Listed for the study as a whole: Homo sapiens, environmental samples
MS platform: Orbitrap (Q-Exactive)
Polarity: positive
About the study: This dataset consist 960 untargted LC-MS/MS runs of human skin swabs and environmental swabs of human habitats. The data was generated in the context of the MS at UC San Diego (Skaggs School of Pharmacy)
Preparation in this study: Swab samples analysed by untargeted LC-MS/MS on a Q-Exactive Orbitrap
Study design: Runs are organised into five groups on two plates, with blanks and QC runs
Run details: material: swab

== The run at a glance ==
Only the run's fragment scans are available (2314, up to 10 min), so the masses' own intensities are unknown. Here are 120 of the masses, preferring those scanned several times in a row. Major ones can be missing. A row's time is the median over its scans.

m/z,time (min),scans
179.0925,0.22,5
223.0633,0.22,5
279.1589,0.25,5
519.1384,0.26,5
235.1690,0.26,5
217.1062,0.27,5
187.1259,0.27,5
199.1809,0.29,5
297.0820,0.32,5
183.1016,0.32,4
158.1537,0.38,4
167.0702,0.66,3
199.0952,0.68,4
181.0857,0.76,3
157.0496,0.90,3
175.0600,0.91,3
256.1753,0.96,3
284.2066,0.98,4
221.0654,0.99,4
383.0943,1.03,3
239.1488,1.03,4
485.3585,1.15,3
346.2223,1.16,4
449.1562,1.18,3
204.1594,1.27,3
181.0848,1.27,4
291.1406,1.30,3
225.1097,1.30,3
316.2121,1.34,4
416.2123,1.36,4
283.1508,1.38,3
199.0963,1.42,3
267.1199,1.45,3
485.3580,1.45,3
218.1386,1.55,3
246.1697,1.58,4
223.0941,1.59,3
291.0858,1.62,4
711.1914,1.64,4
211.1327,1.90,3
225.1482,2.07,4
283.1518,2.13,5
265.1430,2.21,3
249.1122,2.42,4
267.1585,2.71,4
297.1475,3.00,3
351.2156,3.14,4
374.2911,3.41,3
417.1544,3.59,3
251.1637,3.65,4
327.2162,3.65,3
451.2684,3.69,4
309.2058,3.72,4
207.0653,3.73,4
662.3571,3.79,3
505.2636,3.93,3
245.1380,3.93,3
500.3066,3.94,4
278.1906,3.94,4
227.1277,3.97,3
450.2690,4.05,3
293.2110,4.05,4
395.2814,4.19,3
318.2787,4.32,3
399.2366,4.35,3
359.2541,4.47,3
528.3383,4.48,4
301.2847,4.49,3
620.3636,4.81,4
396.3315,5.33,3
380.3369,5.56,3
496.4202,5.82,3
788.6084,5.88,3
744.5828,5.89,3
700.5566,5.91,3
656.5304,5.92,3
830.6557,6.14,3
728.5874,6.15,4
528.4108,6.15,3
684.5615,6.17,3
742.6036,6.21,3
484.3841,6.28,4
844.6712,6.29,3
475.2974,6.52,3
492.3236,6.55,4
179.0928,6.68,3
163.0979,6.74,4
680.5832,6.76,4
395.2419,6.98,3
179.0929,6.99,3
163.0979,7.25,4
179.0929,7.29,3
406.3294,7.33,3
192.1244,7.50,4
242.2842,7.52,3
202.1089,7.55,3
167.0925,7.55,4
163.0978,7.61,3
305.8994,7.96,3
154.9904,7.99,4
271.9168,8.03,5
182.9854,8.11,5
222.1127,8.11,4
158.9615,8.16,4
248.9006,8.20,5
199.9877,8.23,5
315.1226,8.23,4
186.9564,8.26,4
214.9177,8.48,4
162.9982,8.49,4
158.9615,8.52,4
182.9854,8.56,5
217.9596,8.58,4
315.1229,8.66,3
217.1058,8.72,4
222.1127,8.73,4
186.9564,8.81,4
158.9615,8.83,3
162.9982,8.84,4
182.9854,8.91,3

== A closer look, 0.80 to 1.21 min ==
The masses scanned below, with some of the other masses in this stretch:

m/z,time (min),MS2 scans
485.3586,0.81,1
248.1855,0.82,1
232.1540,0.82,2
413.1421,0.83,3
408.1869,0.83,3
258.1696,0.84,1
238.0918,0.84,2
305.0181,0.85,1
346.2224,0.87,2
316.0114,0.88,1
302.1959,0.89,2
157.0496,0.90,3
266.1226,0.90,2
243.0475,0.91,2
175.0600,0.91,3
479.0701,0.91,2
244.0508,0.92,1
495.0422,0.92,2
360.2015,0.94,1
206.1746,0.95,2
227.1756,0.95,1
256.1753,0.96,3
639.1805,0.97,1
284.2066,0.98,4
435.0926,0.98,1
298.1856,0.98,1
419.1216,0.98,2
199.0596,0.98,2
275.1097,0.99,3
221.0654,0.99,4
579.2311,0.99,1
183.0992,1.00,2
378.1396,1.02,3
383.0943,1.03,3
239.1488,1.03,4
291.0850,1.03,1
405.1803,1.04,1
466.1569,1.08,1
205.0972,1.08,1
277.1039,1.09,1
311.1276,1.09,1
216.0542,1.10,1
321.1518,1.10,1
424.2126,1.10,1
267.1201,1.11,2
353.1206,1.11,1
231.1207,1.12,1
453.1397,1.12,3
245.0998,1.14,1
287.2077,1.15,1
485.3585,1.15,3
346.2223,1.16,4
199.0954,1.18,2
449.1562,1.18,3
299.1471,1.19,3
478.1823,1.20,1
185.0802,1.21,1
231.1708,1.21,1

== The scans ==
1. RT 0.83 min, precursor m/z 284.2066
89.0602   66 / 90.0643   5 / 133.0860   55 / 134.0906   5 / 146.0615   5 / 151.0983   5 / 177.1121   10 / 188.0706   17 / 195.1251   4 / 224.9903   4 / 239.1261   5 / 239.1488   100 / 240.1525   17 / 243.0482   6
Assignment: Ion C12H30NO6+, likely [M+NH4]+ of C12H26O6; structure open. A better scan would help confirm this. (p = 0.79).
Peak formulas, by exact mass: 239.1488 = C10H23O6+ (loss of C2H7N); 89.0602 = C4H9O2+

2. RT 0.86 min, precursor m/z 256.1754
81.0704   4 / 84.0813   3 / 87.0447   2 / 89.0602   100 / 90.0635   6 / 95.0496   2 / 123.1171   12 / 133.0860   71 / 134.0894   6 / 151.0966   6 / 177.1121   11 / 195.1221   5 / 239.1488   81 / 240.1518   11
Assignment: Likely pentaethylene glycol, OCCOCCOCCOCCOCCO (C10H22O6, [M+NH4]+). (p = 0.89).
Possible structures for C10H22O6 [M+NH4]+ (probability): pentaethylene glycol, OCCOCCOCCOCCOCCO: 0.89; none of these: 0.11
Peak formulas, by exact mass: 239.1488 = C10H23O6+ (loss of NH3); 195.1221 = C8H19O5+ (*OCCOCCOCCOCCO); 177.1121 = C8H17O4+ (*CCOCCOCCOCCO); 151.0966 = C6H15O4+ (*OCCOCCOCCO); 123.1171 = C9H15+; 89.0602 = C4H9O2+ (*CCOCCO)

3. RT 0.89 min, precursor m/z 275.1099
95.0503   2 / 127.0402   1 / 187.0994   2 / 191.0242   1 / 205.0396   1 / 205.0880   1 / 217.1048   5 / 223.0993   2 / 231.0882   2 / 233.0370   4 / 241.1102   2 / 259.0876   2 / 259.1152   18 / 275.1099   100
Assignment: Best ion formula, uncertain: C10H20NaO7+.

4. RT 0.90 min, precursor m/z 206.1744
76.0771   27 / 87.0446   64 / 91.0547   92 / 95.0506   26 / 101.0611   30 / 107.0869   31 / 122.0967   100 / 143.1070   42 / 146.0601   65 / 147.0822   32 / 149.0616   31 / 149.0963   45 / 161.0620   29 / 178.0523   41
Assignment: Best ion formula, uncertain: C10H24NO3+.

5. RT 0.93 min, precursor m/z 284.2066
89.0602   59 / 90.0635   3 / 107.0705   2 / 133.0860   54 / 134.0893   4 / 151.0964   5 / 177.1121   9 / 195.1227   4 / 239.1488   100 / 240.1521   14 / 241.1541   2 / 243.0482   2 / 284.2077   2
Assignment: [M+NH4]+ of C12H26O6; best candidate, uncertain: 3,6,9,12,15-Pentaoxaheptadecan-1-ol, CCOCCOCCOCCOCCOCCO. (p = 0.55).
Possible structures for C12H26O6 [M+NH4]+ (probability): 3,6,9,12,15-Pentaoxaheptadecan-1-ol, CCOCCOCCOCCOCCOCCO: 0.55; none of these: 0.45
Peak formulas, by exact mass: 284.2077 = precursor; 239.1488 = C10H23O6+ (loss of C2H7N); 195.1227 = C8H19O5+ (loss of C4H11NO); 151.0964 = C6H15O4+ (loss of C6H15NO2); 89.0602 = C4H9O2+

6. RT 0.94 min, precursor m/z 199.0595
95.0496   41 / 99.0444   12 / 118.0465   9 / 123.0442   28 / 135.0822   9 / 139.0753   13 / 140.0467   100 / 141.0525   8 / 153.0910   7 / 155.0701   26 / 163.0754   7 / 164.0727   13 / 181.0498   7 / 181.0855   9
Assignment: Level 3: C9H10O5 | [M+H]+ | Syringic acid or isomer | COc1cc(C(=O)O)cc(OC)c1O.
Peak formulas, by exact mass: 181.0498 = C9H9O4+ (loss of H2O); 155.0701 = C8H11O3+ (loss of CO2); 140.0467 = C7H8O3+•; 123.0442 = C7H7O2+ (loss of C2H4O3); 95.0496 = C6H7O+ (loss of C3H4O4)

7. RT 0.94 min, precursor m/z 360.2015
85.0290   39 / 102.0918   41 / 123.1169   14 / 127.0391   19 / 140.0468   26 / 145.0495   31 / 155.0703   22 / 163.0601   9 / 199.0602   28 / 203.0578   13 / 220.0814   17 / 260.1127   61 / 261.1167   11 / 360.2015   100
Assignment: Best ion formula, uncertain: C17H30NO7+. A better scan would help confirm this. (p = 0.76).
Peak formulas, by exact mass: 360.2015 = precursor; 260.1127 = C11H18NO6+ (loss of C6H12O); 220.0814 = C8H14NO6+ (loss of C9H16O); 199.0602 = C9H11O5+ (loss of C8H19NO2); 163.0601 = C6H11O5+ (loss of C11H19NO2); 155.0703 = C8H11O3+; 145.0495 = C6H9O4+; 140.0468 = C7H8O3+•; 127.0391 = C6H7O3+; 123.1169 = C9H15+; 102.0918 = C5H12NO+; 85.0290 = C4H5O2+

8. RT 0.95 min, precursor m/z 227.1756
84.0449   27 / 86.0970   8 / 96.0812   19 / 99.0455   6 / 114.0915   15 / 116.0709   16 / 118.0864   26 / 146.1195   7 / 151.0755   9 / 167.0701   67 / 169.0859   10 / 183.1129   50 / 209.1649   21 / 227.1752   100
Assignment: Composition C12H23N2O2+; not identified further. (p = 0.93).
Peak formulas, by exact mass: 227.1752 = precursor; 209.1649 = C12H21N2O+ (loss of H2O); 183.1129 = C9H15N2O2+ (loss of C3H8); 118.0864 = C5H12NO2+ (loss of C7H11N); 116.0709 = C5H10NO2+ (loss of C7H13N); 114.0915 = C6H12NO+ (loss of C6H11NO); 96.0812 = C6H10N+ (loss of C6H13NO2); 86.0970 = C5H12N+ (loss of C7H11NO2); 84.0449 = C4H6NO+ (loss of C8H17NO)

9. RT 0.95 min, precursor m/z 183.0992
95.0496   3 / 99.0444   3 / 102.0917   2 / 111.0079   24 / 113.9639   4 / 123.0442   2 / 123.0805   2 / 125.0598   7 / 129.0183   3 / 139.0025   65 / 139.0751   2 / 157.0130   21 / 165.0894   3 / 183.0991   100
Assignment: Composition C6H11N6O+; not identified further. A better scan would help confirm this. Much of the strong signal is not assigned to this ion.

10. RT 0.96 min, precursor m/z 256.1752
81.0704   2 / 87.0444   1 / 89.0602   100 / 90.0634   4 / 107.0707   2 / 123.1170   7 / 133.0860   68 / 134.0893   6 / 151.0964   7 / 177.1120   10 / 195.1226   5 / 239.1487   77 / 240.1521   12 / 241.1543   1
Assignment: C10H22O6, seen as [M+NH4]+; assigned to pentaethylene glycol, OCCOCCOCCOCCOCCO. (p = 0.91).
Possible structures for C10H22O6 [M+NH4]+ (probability): pentaethylene glycol, OCCOCCOCCOCCOCCO: 0.91; none of these: 0.09
Peak formulas, by exact mass: 239.1487 = C10H23O6+ (loss of NH3); 195.1226 = C8H19O5+ (*OCCOCCOCCOCCO); 177.1120 = C8H17O4+ (*CCOCCOCCOCCO); 151.0964 = C6H15O4+ (*OCCOCCOCCO); 123.1170 = C9H15+; 89.0602 = C4H9O2+ (*CCOCCO)

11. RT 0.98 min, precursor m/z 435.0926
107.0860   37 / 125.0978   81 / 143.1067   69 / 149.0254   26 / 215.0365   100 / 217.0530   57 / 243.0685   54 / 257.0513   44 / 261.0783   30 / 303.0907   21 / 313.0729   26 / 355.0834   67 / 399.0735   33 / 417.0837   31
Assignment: Precursor loses H2O to 417.0837, 2 H2O to 399.0735. By mass alone: 143.1067 C8H15O2+, 107.0860 C8H11+.

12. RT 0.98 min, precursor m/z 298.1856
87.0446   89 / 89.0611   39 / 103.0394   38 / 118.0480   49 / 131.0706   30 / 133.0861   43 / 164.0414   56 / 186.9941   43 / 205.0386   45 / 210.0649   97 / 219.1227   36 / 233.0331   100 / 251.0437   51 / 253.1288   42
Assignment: Composition C12H28NO7+; not identified further. A better scan would help confirm this. Much of the strong signal is not assigned to this ion.

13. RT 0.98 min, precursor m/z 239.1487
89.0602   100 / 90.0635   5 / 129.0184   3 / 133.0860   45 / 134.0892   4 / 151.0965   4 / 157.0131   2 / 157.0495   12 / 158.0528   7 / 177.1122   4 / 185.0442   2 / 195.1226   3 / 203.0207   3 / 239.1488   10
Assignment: Elutes with scan 2, and the two masses fit one molecule, C10H22O6, as [M+NH4]+ there and [M+H]+ here. So this ion is probably C10H23O6+.
Peak formulas, by exact mass: 239.1488 = precursor; 177.1122 = C8H17O4+ (loss of C2H6O2); 89.0602 = C4H9O2+ (loss of C6H14O4)

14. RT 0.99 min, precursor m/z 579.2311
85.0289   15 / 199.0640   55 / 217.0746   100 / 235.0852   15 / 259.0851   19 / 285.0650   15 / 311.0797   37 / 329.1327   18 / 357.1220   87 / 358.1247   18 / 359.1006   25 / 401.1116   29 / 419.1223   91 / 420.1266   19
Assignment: Formula only (level 4): C32H32F2N2O6, [M+H]+.
Peak formulas, by exact mass: 419.1223 = C24H17F2N2O3+ (loss of C8H16O3); 401.1116 = C24H15F2N2O2+ (loss of C8H18O4); 359.1006 = C22H13F2N2O+; 357.1220 = C19H19NO6+•; 329.1327 = C23H18FO+; 217.0746 = C9H12FNO4+•; 199.0640 = C9H10FNO3+•; 85.0289 = C4H5O2+

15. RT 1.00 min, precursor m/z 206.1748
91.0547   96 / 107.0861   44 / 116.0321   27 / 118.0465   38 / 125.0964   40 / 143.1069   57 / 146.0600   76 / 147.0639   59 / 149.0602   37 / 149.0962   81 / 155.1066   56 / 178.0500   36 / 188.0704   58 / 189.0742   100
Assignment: Best ion formula, uncertain: C10H24NO3+. Much of the strong signal is not assigned to this ion.

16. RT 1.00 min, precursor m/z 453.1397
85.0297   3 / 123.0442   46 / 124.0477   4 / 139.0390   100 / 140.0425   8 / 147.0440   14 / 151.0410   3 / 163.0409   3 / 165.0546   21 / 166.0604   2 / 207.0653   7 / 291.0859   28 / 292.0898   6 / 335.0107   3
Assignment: [M+H]+ of C21H24O11; a weak lead is Catechin 7-O-glucopyranoside, OCC1OC(Oc2cc(O)c3c(c2)OC(c2ccc(O)c(O)c2)C(O)C3)C(O)C(O)C1O or something close to it. (p = 0.50).
Peak formulas, by exact mass: 291.0859 = C15H15O6+ (loss of C6H10O5); 207.0653 = C11H11O4+; 165.0546 = C9H9O3+; 147.0440 = C9H7O2+; 139.0390 = C7H7O3+; 123.0442 = C7H7O2+

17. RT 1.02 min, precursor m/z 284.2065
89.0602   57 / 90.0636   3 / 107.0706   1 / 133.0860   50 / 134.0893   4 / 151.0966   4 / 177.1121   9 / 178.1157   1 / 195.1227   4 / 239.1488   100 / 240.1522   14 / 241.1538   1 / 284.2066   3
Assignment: [M+NH4]+ of C12H26O6; best candidate, uncertain: 3,6,9,12,15-Pentaoxaheptadecan-1-ol, CCOCCOCCOCCOCCOCCO. (p = 0.55).
Possible structures for C12H26O6 [M+NH4]+ (probability): 3,6,9,12,15-Pentaoxaheptadecan-1-ol, CCOCCOCCOCCOCCOCCO: 0.55; none of these: 0.45
Peak formulas, by exact mass: 284.2066 = precursor; 239.1488 = C10H23O6+ (loss of C2H7N); 151.0966 = C6H15O4+ (loss of C6H15NO2); 89.0602 = C4H9O2+

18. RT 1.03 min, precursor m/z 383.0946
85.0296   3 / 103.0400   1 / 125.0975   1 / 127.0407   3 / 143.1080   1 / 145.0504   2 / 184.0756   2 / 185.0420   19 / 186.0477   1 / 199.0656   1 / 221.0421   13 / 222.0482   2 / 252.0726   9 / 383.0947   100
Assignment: Likely Benzoic acid + 1O, 2MeO, O-Hex, COc1cc(C(=O)OC2OC(CO)C(O)C(O)C2O)cc(OC)c1O or a close isomer (C15H20O10, [M+Na]+). (p = 0.79).
Possible structures for C15H20O10 [M+Na]+ (probability): Benzoic acid + 1O, 2MeO, O-Hex, COc1cc(C(=O)OC2OC(CO)C(O)C(O)C2O)cc(OC)c1O: 0.13; Glucosyringic acid, COc1cc(C(=O)O)cc(OC)c1OC1OC(CO)C(O)C(O)C1O: 0.04; none of these: 0.83
Peak formulas, by exact mass: 383.0947 = precursor; 221.0421 = C9H10NaO5+ (loss of C6H10O5); 185.0420 = C6H10NaO5+ (loss of C9H10O5); 145.0504 = C6H9O4+; 103.0400 = C4H7O3+

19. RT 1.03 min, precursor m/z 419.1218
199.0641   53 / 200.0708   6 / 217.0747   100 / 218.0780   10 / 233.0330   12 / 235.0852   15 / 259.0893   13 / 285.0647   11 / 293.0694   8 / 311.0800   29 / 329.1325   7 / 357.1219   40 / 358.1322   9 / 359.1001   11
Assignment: Ion C14H27O12S+, likely [M+H]+ of C14H26O12S; structure open. A better scan would help confirm this. (p = 0.71).
Peak formulas, by exact mass: 359.1001 = C12H23O10S+ (loss of C2H4O2); 357.1219 = C13H25O9S+ (loss of CH2O3); 311.0800 = C11H19O8S+ (loss of C3H8O4); 293.0694 = C11H17O7S+; 285.0647 = C9H17O8S+ (loss of C5H10O4); 233.0330 = C5H13O8S+ (loss of C9H14O4); 199.0641 = C6H15O5S+

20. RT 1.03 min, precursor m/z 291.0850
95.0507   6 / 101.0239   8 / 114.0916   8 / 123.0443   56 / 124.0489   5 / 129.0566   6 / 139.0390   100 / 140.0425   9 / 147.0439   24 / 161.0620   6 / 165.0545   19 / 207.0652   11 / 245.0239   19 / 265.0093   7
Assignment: [M+H]+ of C15H14O6; best candidate, uncertain: epicatechin, Oc1cc(O)c2c(c1)OC(c1ccc(O)c(O)c1)C(O)C2. A better scan would help confirm this. (p = 0.56).
Possible structures for C15H14O6 [M+H]+ (probability): epicatechin, Oc1cc(O)c2c(c1)OC(c1ccc(O)c(O)c1)C(O)C2: 0.56; Oc1cc(O)c(CC2OC2c2ccc(O)c(O)c2)c(O)c1: 0.03; 2-(2,3-dihydroxyphenyl)-3,4-dihydro-2H-chromene-3,5,7-triol, Oc1cc(O)c2c(c1)OC(c1cccc(O)c1O)C(O)C2: 0.03; none of these: 0.38
Peak formulas, by exact mass: 207.0652 = C11H11O4+ (loss of C4H4O2); 165.0545 = C9H9O3+ (loss of C6H6O3); 147.0439 = C9H7O2+ (loss of C6H8O4); 139.0390 = C7H7O3+ (loss of C8H8O3); 123.0443 = C7H7O2+ (loss of C8H8O4); 101.0239 = C4H5O3+ (loss of C11H10O3)

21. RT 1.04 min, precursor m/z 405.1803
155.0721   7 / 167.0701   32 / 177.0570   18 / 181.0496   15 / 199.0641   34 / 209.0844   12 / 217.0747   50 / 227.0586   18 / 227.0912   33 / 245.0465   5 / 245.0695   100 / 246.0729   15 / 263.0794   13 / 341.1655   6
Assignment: Formula candidates: C16H29N4O6S+, score 0.13; C21H26FN2O5+, score 0.08.

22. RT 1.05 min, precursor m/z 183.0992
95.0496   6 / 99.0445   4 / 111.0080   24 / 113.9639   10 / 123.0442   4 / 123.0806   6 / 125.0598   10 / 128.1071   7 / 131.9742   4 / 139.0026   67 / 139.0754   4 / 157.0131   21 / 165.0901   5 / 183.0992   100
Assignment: Composition C6H11N6O+; not identified further. A better scan would help confirm this. Much of the strong signal is not assigned to this ion.

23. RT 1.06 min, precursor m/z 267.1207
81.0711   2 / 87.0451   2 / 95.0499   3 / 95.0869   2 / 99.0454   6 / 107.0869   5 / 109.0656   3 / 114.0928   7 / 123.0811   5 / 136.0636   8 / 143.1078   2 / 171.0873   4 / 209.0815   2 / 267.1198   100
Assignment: By mass alone: 171.0873 C6H11N4O2+, 123.0811 C8H11O+, 109.0656 C7H9O+, 95.0499 C6H7O+.

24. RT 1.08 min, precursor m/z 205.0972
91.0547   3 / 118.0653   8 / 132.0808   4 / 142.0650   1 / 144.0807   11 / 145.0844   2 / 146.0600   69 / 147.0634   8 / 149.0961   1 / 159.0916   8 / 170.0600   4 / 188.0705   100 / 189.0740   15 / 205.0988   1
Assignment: [M+H]+, C11H12N2O2, NC(Cc1c[nH]c2ccccc12)C(=O)O, Tryptophan [level 2] Could also be O=C(O)CNCc1c[nH]c2ccccc12.
Peak formulas, by exact mass: 205.0988 = precursor; 188.0705 = C11H10NO2+ (loss of NH3); 170.0600 = C11H8NO+ (loss of H2O + NH3); 159.0916 = C10H11N2+ (loss of CH2O2); 146.0600 = C9H8NO+ (loss of C2H5NO); 144.0807 = C10H10N+ (loss of CH3NO2); 142.0650 = C10H8N+ (loss of CH5NO2); 132.0808 = C9H10N+ (loss of C2H3NO2); 118.0653 = C8H8N+ (loss of C3H5NO2)

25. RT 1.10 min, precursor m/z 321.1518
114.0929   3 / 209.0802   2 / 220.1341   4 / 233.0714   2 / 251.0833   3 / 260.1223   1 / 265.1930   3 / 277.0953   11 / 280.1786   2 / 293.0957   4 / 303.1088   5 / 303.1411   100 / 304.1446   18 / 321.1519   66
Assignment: Precursor loses H2O to 303.1411. Formula candidates: C18H25O3S+, score 0.11.

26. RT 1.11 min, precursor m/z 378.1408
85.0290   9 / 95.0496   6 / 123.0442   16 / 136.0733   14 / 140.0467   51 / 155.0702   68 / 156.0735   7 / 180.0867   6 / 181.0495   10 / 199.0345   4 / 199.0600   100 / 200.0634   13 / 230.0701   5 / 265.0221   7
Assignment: Elutes with scan 18, and the two masses fit one molecule, C15H20O10, as [M+Na]+ there and [M+NH4]+ here. Without that clue: Glucosyringic acid, COc1cc(C(=O)O)cc(OC)c1OC1OC(CO)C(O)C(O)C1O or a close isomer (C15H20O10, [M+NH4]+). (p = 0.93).
Possible structures for C15H20O10 [M+NH4]+ (probability): Glucosyringic acid, COc1cc(C(=O)O)cc(OC)c1OC1OC(CO)C(O)C(O)C1O: 0.40; Benzoic acid + 1O, 2MeO, O-Hex, COc1cc(C(=O)OC2OC(CO)C(O)C(O)C2O)cc(OC)c1O: 0.12; none of these: 0.48
Peak formulas, by exact mass: 199.0600 = C9H11O5+ (loss of C6H13NO5); 181.0495 = C9H9O4+ (loss of C6H15NO6); 180.0867 = C6H14NO5+ (loss of C9H10O5); 155.0702 = C8H11O3+; 140.0467 = C7H8O3+•; 123.0442 = C7H7O2+; 95.0496 = C6H7O+; 85.0290 = C4H5O2+

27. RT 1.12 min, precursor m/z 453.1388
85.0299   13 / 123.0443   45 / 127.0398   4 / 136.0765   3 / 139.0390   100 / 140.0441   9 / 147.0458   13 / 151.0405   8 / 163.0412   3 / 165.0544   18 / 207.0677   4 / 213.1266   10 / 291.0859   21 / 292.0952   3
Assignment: Ion C21H25O11+, likely [M+H]+ of C21H24O11; structure open. (p = 0.99).
Possible structures for C21H24O11 [M+H]+ (probability): Catechin 7-O-glucopyranoside, OCC1OC(Oc2cc(O)c3c(c2)OC(c2ccc(O)c(O)c2)C(O)C3)C(O)C(O)C1O: 0.50; Catechin-5-O-glucoside, OCC1OC(Oc2cc(O)cc3c2CC(O)C(c2ccc(O)c(O)c2)O3)C(O)C(O)C1O: 0.17; Catechin 4'-O-glucopyranoside, OCC1OC(Oc2ccc(C3Oc4cc(O)cc(O)c4CC3O)cc2O)C(O)C(O)C1O: 0.07; Catechin 3'-glucoside, OCC1OC(Oc2cc(C3Oc4cc(O)cc(O)c4CC3O)ccc2O)C(O)C(O)C1O: 0.05; none of these: 0.21
Peak formulas, by exact mass: 291.0859 = C15H15O6+ (loss of C6H10O5); 165.0544 = C9H9O3+; 139.0390 = C7H7O3+; 123.0443 = C7H7O2+

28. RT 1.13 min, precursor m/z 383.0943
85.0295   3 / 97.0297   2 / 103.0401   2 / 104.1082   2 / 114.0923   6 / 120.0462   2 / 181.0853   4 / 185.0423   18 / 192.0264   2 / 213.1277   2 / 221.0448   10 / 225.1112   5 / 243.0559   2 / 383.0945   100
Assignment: Ion C15H20NaO10+, likely [M+Na]+ of C15H20O10; structure open. (p = 0.94).
Peak formulas, by exact mass: 383.0945 = precursor; 221.0448 = C11H9O5+; 185.0423 = C6H10NaO5+ (loss of C9H10O5); 181.0853 = C10H13O3+; 85.0295 = C4H5O2+

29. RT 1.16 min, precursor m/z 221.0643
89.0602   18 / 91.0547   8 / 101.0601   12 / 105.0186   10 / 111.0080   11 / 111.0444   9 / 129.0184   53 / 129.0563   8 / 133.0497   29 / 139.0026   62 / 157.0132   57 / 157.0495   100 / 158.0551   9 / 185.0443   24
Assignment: Ion C8H13O7+, likely [M+H]+ of C8H12O7; structure open. (p = 0.95).
Possible structures for C8H12O7 [M+H]+ (probability): 2-(2-ethoxy-2-oxoethyl)-2-hydroxybutanedioic acid, CCOC(=O)CC(O)(CC(=O)O)C(=O)O: 0.06; 2-ethoxypropane-1,2,3-tricarboxylic acid, CCOC(CC(=O)O)(CC(=O)O)C(=O)O: 0.03; 3-ethoxycarbonyl-3-hydroxypentanedioic acid, CCOC(=O)C(O)(CC(=O)O)CC(=O)O: 0.03; none of these: 0.88
Peak formulas, by exact mass: 185.0443 = C8H9O5+ (loss of 2 H2O); 157.0495 = C7H9O4+ (loss of CH2O2 + H2O); 157.0132 = C6H5O5+; 133.0497 = C5H9O4+ (loss of C3H4O3); 129.0184 = C5H5O4+ (loss of C3H8O3); 111.0444 = C6H7O2+ (loss of C2H6O5); 111.0080 = C5H3O3+; 105.0186 = C3H5O4+ (loss of C5H8O3); 101.0601 = C5H9O2+ (loss of C3H4O5); 91.0547 = C7H7+; 89.0602 = C4H9O2+ (loss of C4H4O5)

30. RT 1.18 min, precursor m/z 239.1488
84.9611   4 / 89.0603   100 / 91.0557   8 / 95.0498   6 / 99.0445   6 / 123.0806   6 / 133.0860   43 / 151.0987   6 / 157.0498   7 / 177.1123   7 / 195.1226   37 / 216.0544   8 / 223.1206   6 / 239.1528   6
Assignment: This mass peaks at the same time as that of scan 2, and together they fit one molecule, C10H22O6, as [M+NH4]+ there and [M+H]+ here. The ion is then C10H23O6+.
Peak formulas, by exact mass: 195.1226 = C8H19O5+ (loss of C2H4O); 177.1123 = C8H17O4+ (loss of C2H6O2); 123.0806 = C8H11O+; 99.0445 = C5H7O2+; 95.0498 = C6H7O+; 89.0603 = C4H9O2+ (loss of C6H14O4)

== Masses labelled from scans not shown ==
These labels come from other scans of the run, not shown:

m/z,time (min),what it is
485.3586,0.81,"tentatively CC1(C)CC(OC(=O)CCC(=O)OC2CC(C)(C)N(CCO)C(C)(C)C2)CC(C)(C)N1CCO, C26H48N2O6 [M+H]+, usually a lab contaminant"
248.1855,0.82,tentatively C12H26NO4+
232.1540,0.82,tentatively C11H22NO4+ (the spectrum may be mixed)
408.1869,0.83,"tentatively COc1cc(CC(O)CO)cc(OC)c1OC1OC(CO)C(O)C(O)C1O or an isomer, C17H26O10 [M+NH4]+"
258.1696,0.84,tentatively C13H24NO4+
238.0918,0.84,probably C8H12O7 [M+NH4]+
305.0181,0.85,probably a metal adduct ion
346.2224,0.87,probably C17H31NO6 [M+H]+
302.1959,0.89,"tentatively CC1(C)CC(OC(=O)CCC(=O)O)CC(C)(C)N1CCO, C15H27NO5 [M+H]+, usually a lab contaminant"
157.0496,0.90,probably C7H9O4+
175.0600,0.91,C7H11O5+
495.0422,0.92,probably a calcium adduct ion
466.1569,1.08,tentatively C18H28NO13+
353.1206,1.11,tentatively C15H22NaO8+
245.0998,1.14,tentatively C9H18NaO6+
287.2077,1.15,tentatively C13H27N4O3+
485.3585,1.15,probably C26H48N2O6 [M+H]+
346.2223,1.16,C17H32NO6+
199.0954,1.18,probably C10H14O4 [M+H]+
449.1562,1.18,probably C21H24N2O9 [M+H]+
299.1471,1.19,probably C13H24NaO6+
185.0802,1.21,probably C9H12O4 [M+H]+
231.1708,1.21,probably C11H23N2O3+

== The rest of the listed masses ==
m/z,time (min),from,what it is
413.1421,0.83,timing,probably [M+Na]+ of the molecule that gives 408.1869 (tentatively COc1cc(CC(O)CO)cc(OC)c1OC1OC(CO)C(O)C(O)C1O or an isomer)
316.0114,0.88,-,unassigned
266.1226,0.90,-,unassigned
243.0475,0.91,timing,probably [M+Na]+ of the molecule that gives 238.0918 (C8H12O7)
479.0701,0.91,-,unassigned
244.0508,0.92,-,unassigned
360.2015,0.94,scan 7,tentatively C17H30NO7+
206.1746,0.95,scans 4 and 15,tentatively C10H24NO3+
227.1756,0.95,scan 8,C12H23N2O2+
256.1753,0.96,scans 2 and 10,"likely pentaethylene glycol, C10H22O6 [M+NH4]+, usually a lab contaminant"
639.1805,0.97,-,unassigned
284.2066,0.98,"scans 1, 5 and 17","tentatively 3,6,9,12,15-Pentaoxaheptadecan-1-ol, C12H26O6 [M+NH4]+, usually a lab contaminant"
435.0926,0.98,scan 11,unassigned
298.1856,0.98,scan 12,probably C12H28NO7+ (the spectrum may be mixed)
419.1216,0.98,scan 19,probably C14H26O12S [M+H]+
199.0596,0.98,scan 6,"tentatively Syringic acid or an isomer, C9H10O5 [M+H]+"
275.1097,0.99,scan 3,tentatively C10H20NaO7+
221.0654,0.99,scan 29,probably C8H12O7 [M+H]+
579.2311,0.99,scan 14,probably C32H32F2N2O6 [M+H]+
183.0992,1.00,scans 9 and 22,probably C6H11N6O+ (the spectrum may be mixed)
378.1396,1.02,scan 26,"Glucosyringic acid or an isomer, C15H20O10 [M+NH4]+"
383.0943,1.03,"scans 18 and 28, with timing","likely Benzoic acid + 1O, 2MeO, O-Hex or an isomer, C15H20O10 [M+Na]+, though it may just be [M+Na]+ of the molecule that gives 378.1396 (Glucosyringic acid or an isomer)"
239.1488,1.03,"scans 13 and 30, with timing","probably [M+H]+ of the molecule that gives 256.1753 (likely pentaethylene glycol), usually a lab contaminant"
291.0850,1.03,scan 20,"tentatively epicatechin, C15H14O6 [M+H]+"
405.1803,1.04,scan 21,unassigned
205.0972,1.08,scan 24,"putatively Tryptophan or an isomer, C11H12N2O2 [M+H]+"
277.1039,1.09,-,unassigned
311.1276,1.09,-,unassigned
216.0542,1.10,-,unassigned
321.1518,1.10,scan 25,unassigned
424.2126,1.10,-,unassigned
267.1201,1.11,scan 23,unassigned
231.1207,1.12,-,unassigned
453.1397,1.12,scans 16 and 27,"tentatively Catechin 7-O-glucopyranoside or an isomer, C21H24O11 [M+H]+"
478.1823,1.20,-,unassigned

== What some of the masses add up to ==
- At 0.83 min, 2 masses probably come from one molecule, tentatively COc1cc(CC(O)CO)cc(OC)c1OC1OC(CO)C(O)C(O)C1O or an isomer (C17H26O10): 408.1869 [M+NH4]+ and 413.1421 [M+Na]+.
- At 0.84 min, 2 masses probably come from one molecule, C8H12O7: 238.0918 [M+NH4]+ and 243.0475 [M+Na]+.
- At 0.96 min, 2 masses probably come from one molecule, likely pentaethylene glycol (C10H22O6), usually a lab contaminant: 256.1753 [M+NH4]+ and 239.1488 [M+H]+.